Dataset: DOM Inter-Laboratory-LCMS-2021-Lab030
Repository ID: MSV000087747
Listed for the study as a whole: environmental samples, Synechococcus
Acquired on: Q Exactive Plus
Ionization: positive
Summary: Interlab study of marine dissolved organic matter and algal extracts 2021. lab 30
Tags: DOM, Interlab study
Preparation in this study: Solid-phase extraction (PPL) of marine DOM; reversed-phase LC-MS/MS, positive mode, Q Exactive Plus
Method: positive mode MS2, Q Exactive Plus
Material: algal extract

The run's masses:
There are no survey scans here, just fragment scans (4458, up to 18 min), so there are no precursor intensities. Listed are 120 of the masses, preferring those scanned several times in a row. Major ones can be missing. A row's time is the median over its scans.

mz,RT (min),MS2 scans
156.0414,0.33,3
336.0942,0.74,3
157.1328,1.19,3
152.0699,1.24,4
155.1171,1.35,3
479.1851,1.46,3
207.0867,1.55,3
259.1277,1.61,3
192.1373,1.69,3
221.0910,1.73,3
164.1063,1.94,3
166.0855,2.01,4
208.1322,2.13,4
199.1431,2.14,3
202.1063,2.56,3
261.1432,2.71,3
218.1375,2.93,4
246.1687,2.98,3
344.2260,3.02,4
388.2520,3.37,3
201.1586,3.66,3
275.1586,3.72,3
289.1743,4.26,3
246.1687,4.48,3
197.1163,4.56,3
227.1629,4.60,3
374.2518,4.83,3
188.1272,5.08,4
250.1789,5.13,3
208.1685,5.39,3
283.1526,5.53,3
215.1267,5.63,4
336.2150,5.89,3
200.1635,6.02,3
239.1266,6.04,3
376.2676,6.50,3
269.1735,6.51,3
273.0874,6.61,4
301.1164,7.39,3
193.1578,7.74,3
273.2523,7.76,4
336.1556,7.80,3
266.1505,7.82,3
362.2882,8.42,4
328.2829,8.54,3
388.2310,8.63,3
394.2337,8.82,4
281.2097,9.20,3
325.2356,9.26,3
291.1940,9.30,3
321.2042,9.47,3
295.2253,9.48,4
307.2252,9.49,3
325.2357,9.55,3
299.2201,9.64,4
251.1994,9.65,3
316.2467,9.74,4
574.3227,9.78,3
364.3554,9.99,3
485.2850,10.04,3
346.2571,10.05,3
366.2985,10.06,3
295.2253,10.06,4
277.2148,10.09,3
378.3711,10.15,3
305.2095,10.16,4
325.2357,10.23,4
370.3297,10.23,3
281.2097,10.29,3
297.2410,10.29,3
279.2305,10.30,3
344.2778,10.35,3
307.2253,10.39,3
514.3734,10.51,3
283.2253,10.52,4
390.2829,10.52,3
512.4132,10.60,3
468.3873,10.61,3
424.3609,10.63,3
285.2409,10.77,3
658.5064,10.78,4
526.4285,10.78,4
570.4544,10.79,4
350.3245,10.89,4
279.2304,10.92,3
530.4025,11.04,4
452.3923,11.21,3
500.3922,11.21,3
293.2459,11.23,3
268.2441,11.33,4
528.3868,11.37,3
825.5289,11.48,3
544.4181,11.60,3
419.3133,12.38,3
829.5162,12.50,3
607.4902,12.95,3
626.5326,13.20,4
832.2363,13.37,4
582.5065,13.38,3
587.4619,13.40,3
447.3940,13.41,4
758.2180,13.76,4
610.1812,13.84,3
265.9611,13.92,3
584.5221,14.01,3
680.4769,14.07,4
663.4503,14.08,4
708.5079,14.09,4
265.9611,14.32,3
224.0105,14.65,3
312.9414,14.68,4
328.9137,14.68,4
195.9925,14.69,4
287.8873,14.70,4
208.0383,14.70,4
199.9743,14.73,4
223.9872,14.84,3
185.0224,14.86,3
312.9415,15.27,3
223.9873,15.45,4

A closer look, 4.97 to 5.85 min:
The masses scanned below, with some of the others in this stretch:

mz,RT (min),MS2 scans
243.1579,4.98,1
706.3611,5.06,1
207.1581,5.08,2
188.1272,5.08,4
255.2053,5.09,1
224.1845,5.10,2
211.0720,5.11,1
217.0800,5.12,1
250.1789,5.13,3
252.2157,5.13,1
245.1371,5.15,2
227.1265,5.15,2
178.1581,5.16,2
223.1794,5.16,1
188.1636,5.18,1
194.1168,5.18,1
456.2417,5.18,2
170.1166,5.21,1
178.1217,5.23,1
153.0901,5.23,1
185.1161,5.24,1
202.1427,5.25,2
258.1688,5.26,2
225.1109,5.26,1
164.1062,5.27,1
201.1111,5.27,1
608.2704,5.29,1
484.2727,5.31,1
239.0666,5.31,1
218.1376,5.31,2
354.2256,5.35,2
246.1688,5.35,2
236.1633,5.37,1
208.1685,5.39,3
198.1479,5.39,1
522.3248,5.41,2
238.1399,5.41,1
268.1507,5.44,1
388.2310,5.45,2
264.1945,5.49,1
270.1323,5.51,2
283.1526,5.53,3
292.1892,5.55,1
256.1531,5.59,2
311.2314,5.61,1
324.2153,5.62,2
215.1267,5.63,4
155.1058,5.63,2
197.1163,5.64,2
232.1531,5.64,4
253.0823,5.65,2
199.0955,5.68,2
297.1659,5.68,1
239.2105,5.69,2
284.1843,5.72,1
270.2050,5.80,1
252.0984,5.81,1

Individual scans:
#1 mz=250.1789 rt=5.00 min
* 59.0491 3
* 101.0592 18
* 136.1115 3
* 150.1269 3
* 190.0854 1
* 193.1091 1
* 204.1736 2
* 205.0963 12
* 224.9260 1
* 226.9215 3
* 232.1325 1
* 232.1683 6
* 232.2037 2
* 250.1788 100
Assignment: C15H24NO2+; most likely C15H23NO2 as [M+H]+. No structure assigned.

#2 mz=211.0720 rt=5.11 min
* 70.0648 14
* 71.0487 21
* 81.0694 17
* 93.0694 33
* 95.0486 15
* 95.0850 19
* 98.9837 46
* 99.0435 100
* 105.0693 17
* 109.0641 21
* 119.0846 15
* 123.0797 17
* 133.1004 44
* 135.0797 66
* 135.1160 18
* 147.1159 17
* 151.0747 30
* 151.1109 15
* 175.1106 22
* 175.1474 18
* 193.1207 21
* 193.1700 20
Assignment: Fragments with one fitting formula: 135.0797 C9H11O+, 109.0641 C7H9O+, 99.0435 C5H7O2+, 93.0694 C7H9+, 71.0487 C4H7O+. No formula scored well. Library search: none.

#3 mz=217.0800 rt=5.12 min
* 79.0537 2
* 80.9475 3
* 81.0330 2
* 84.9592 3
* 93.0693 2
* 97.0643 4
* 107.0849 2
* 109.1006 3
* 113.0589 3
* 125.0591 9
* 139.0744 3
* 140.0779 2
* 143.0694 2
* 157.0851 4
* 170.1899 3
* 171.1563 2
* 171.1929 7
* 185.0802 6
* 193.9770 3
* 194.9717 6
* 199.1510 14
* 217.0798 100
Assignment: Fragments with one fitting formula: 143.0694 C7H11O3+, 113.0589 C6H9O2+, 81.0330 C5H5O+, 79.0537 C6H7+. No formula scored well. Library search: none.

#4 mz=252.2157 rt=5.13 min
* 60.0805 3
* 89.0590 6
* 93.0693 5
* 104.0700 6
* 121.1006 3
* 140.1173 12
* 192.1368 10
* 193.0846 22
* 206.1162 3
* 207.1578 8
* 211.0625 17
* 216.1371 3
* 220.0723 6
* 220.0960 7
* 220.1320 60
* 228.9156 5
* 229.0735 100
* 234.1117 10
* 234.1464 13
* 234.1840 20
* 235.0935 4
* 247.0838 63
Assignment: Ion formula probably C12H30NO4+. This spectrum alone may not be enough to confirm it.

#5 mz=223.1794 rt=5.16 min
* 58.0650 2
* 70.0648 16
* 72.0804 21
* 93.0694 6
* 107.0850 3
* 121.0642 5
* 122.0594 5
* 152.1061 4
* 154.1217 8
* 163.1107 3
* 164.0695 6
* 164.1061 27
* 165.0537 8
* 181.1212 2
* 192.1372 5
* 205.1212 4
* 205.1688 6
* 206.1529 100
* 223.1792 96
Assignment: C13H23N2O+; most likely C13H22N2O as [M+H]+. No structure assigned.

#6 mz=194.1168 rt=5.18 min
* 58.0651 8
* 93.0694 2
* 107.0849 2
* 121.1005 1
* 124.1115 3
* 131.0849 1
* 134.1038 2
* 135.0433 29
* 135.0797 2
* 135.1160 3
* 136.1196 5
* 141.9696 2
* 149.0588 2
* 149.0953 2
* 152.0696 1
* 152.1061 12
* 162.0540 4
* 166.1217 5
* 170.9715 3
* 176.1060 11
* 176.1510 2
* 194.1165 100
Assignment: The ion is C11H16NO2+.

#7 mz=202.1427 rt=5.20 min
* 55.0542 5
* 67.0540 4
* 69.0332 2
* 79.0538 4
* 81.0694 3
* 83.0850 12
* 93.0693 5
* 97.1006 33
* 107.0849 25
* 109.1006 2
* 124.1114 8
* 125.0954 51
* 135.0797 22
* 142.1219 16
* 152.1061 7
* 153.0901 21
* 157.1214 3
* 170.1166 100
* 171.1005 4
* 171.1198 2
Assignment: The ion is C10H20NO3+. Likely class: Fatty Acyls.

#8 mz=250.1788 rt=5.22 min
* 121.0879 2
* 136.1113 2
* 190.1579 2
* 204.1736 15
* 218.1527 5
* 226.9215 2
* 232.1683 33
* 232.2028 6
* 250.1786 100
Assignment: C15H24NO2+; most likely C15H23NO2 as [M+H]+. No structure assigned.
Structure candidates for C15H23NO2 [M+H]+, most likely first: 0.08 10-pyridin-3-yldecanoic acid, O=C(O)CCCCCCCCCc1cccnc1 | 0.04 10-pyridin-2-yldecanoic acid, O=C(O)CCCCCCCCCc1ccccn1 | 0.88 none of these

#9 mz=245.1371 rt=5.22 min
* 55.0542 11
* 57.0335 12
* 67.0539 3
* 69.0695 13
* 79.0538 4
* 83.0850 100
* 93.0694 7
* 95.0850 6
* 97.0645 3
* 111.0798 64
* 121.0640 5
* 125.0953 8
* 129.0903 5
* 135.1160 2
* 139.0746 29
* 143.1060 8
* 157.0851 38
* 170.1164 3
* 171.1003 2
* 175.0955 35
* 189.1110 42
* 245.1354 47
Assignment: C12H21O5+; most likely C12H20O5 as [M+H]+. No structure assigned.

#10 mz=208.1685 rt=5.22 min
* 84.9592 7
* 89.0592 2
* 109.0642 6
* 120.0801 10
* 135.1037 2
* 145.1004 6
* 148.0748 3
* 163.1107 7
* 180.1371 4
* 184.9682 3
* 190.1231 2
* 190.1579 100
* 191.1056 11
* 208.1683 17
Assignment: C13H22NO+; most likely C13H21NO as [M+H]+. No structure assigned.
Structure candidates for C13H21NO [M+H]+, most likely first: 0.06 2-(pentan-2-ylamino)-1-phenylethanol, CCCC(C)NCC(O)c1ccccc1 | 0.03 2-(pentylamino)-1-phenylethanol, CCCCCNCC(O)c1ccccc1 | 0.03 2-(3-methylbutylamino)-1-phenylethanol, CC(C)CCNCC(O)c1ccccc1 | 0.88 none of these

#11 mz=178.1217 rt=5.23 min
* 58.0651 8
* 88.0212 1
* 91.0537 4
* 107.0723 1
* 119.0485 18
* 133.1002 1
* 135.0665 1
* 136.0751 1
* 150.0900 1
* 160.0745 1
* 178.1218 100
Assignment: The ion is C11H16NO+.
Structure candidates for C11H16NO [M]+, most likely first: 0.17 (3-formylphenyl)methyl-trimethylazanium, C[N+](C)(C)Cc1cccc(C=O)c1 | 0.17 (2-formylphenyl)methyl-trimethylazanium, C[N+](C)(C)Cc1ccccc1C=O | 0.16 trimethyl(phenacyl)azanium, C[N+](C)(C)CC(=O)c1ccccc1 | 0.04 (4-formylphenyl)methyl-trimethylazanium, C[N+](C)(C)Cc1ccc(C=O)cc1 | 0.46 none of these

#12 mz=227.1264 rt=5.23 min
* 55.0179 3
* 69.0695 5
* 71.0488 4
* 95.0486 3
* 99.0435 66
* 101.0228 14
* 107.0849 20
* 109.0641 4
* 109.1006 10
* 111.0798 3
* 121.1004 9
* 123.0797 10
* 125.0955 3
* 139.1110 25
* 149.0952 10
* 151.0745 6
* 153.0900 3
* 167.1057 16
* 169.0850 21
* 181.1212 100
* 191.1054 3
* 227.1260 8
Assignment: The ion is C12H19O4+.

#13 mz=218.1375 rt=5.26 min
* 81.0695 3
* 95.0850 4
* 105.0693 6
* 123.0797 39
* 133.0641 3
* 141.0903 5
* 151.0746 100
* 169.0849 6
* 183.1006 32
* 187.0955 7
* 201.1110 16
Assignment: The ion is C10H20NO4+.

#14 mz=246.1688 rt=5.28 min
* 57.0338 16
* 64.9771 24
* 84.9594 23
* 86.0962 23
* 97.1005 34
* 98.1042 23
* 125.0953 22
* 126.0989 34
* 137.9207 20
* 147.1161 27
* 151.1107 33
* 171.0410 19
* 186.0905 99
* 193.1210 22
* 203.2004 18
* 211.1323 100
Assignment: The ion is C12H24NO4+.

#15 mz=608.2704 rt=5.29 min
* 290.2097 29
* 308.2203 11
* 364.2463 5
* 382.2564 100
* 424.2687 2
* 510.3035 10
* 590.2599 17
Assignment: Neutral losses: H2O to 590.2599. Candidate ion formulas, none certain: C27H46NO12S+, score 0.20. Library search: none.

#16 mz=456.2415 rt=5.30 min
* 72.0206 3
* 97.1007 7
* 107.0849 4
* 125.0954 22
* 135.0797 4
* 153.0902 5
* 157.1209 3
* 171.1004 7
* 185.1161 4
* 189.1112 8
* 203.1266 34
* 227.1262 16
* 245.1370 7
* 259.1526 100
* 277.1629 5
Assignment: C19H38NO11+; most likely C19H34O11 as [M+NH4]+. No structure assigned. Likely class: Glycerolipids.

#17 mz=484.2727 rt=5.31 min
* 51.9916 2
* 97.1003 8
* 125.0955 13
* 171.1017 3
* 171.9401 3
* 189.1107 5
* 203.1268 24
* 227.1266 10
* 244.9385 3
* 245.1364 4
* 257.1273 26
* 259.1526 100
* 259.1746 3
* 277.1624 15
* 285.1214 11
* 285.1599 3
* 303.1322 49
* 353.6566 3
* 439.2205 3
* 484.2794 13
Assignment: Fragments with one fitting formula: 125.0955 C8H13O+, 97.1003 C7H13+. No formula scored well. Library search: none.

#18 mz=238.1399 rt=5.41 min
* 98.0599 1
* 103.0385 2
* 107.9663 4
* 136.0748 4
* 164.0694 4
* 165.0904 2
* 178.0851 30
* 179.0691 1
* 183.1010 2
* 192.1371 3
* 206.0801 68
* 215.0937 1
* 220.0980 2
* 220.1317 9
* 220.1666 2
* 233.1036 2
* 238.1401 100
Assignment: Ion formula probably C11H21NNaO3+. This ion alone may not settle the call.

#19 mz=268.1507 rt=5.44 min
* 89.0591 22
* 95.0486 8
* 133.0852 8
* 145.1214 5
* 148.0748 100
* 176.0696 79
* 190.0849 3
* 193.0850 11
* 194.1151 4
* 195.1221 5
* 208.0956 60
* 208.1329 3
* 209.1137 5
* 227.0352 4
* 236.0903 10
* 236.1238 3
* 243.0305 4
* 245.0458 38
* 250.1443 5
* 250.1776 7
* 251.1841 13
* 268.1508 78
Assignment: Ion formula probably C12H23NNaO4+. This ion alone may not settle the call.

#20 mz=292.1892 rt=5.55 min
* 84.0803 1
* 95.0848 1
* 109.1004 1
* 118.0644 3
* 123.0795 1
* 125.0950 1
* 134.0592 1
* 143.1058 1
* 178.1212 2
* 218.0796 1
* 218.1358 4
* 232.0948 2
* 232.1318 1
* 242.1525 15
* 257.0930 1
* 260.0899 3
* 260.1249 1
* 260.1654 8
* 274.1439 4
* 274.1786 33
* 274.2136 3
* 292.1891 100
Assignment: Neutral losses: H2O to 274.1786. C17H26NO3+; most likely C17H25NO3 as [M+H]+. No structure assigned.

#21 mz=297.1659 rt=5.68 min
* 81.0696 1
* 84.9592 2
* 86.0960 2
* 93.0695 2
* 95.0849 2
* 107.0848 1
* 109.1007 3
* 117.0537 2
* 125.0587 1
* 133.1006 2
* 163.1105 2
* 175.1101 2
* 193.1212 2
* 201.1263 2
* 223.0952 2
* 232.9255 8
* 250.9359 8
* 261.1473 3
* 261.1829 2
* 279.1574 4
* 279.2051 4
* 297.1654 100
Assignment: Fragments with one fitting formula: 133.1006 C10H13+, 117.0537 C5H9O3+, 109.1007 C8H13+, 95.0849 C7H11+, 93.0695 C7H9+. No formula scored well. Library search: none.

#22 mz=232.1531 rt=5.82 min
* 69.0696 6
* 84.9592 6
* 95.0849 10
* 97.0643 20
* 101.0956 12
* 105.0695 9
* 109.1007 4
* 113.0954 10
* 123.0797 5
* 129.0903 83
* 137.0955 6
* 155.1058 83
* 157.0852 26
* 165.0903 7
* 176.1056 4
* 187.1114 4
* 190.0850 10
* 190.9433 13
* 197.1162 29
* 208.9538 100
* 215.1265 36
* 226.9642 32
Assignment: Neutral losses: NH3 to 215.1265, H2O + NH3 to 197.1162. C11H22NO4+; most likely C11H18O4 as [M+NH4]+. No structure assigned.

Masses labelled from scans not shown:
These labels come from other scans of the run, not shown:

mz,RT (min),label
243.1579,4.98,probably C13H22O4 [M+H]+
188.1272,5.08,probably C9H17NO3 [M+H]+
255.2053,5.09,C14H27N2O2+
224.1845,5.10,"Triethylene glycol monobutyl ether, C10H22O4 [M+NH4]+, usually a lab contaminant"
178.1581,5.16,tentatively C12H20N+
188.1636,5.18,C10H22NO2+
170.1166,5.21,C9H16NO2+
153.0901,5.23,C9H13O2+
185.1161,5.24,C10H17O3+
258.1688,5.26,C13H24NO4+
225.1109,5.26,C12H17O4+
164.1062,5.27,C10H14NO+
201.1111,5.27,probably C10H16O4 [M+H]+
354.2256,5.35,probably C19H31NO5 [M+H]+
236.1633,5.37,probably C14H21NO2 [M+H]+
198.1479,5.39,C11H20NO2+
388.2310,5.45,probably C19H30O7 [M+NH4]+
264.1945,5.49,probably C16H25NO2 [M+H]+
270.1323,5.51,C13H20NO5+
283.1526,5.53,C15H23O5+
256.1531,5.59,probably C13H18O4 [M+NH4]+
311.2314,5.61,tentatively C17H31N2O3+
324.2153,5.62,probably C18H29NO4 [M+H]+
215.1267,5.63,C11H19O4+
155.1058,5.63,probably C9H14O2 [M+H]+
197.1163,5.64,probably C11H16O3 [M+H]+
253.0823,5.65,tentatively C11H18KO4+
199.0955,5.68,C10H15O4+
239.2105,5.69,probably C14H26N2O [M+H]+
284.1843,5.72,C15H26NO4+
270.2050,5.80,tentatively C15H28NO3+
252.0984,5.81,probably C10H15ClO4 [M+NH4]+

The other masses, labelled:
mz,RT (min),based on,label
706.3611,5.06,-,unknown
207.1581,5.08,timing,"probably [M+H]+ of the molecule that gives 224.1845 (Triethylene glycol monobutyl ether), usually a lab contaminant"
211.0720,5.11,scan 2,unknown
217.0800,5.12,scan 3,unknown
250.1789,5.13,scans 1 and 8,probably C15H23NO2 [M+H]+
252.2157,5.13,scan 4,tentatively C12H30NO4+
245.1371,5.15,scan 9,probably C12H20O5 [M+H]+
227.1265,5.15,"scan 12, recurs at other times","C12H19O4+ (perhaps background, or a peak's tail)"
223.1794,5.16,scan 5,probably C13H22N2O [M+H]+
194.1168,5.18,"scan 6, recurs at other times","C11H16NO2+ (perhaps background, or a peak's tail)"
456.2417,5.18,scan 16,probably C19H34O11 [M+NH4]+
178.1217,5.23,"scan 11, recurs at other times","C11H16NO+ (perhaps background, or a peak's tail)"
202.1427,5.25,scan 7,C10H20NO3+
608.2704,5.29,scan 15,unknown
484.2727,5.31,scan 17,unknown
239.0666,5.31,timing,probably [M+K]+ of the molecule that gives 201.1111 (C10H16O4)
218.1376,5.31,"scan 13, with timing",probably [M+NH4]+ of the molecule that gives 201.1111 (C10H16O4)
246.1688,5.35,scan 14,C12H24NO4+
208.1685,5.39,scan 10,probably C13H21NO [M+H]+
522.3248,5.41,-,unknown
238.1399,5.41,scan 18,tentatively C11H21NNaO3+
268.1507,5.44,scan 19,tentatively C12H23NNaO4+
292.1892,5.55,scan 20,probably C17H25NO3 [M+H]+
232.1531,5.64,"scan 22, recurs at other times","probably C11H18O4 [M+NH4]+ (perhaps background, or a peak's tail)"
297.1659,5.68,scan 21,unknown

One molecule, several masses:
- At 5.10 min, 2 masses probably come from one molecule, Triethylene glycol monobutyl ether (C10H22O4), usually a lab contaminant: 224.1845 [M+NH4]+ and 207.1581 [M+H]+.
- At 5.27 min, 3 masses probably come from one molecule, C10H16O4: 201.1111 [M+H]+, 218.1376 [M+NH4]+ and 239.0666 [M+K]+.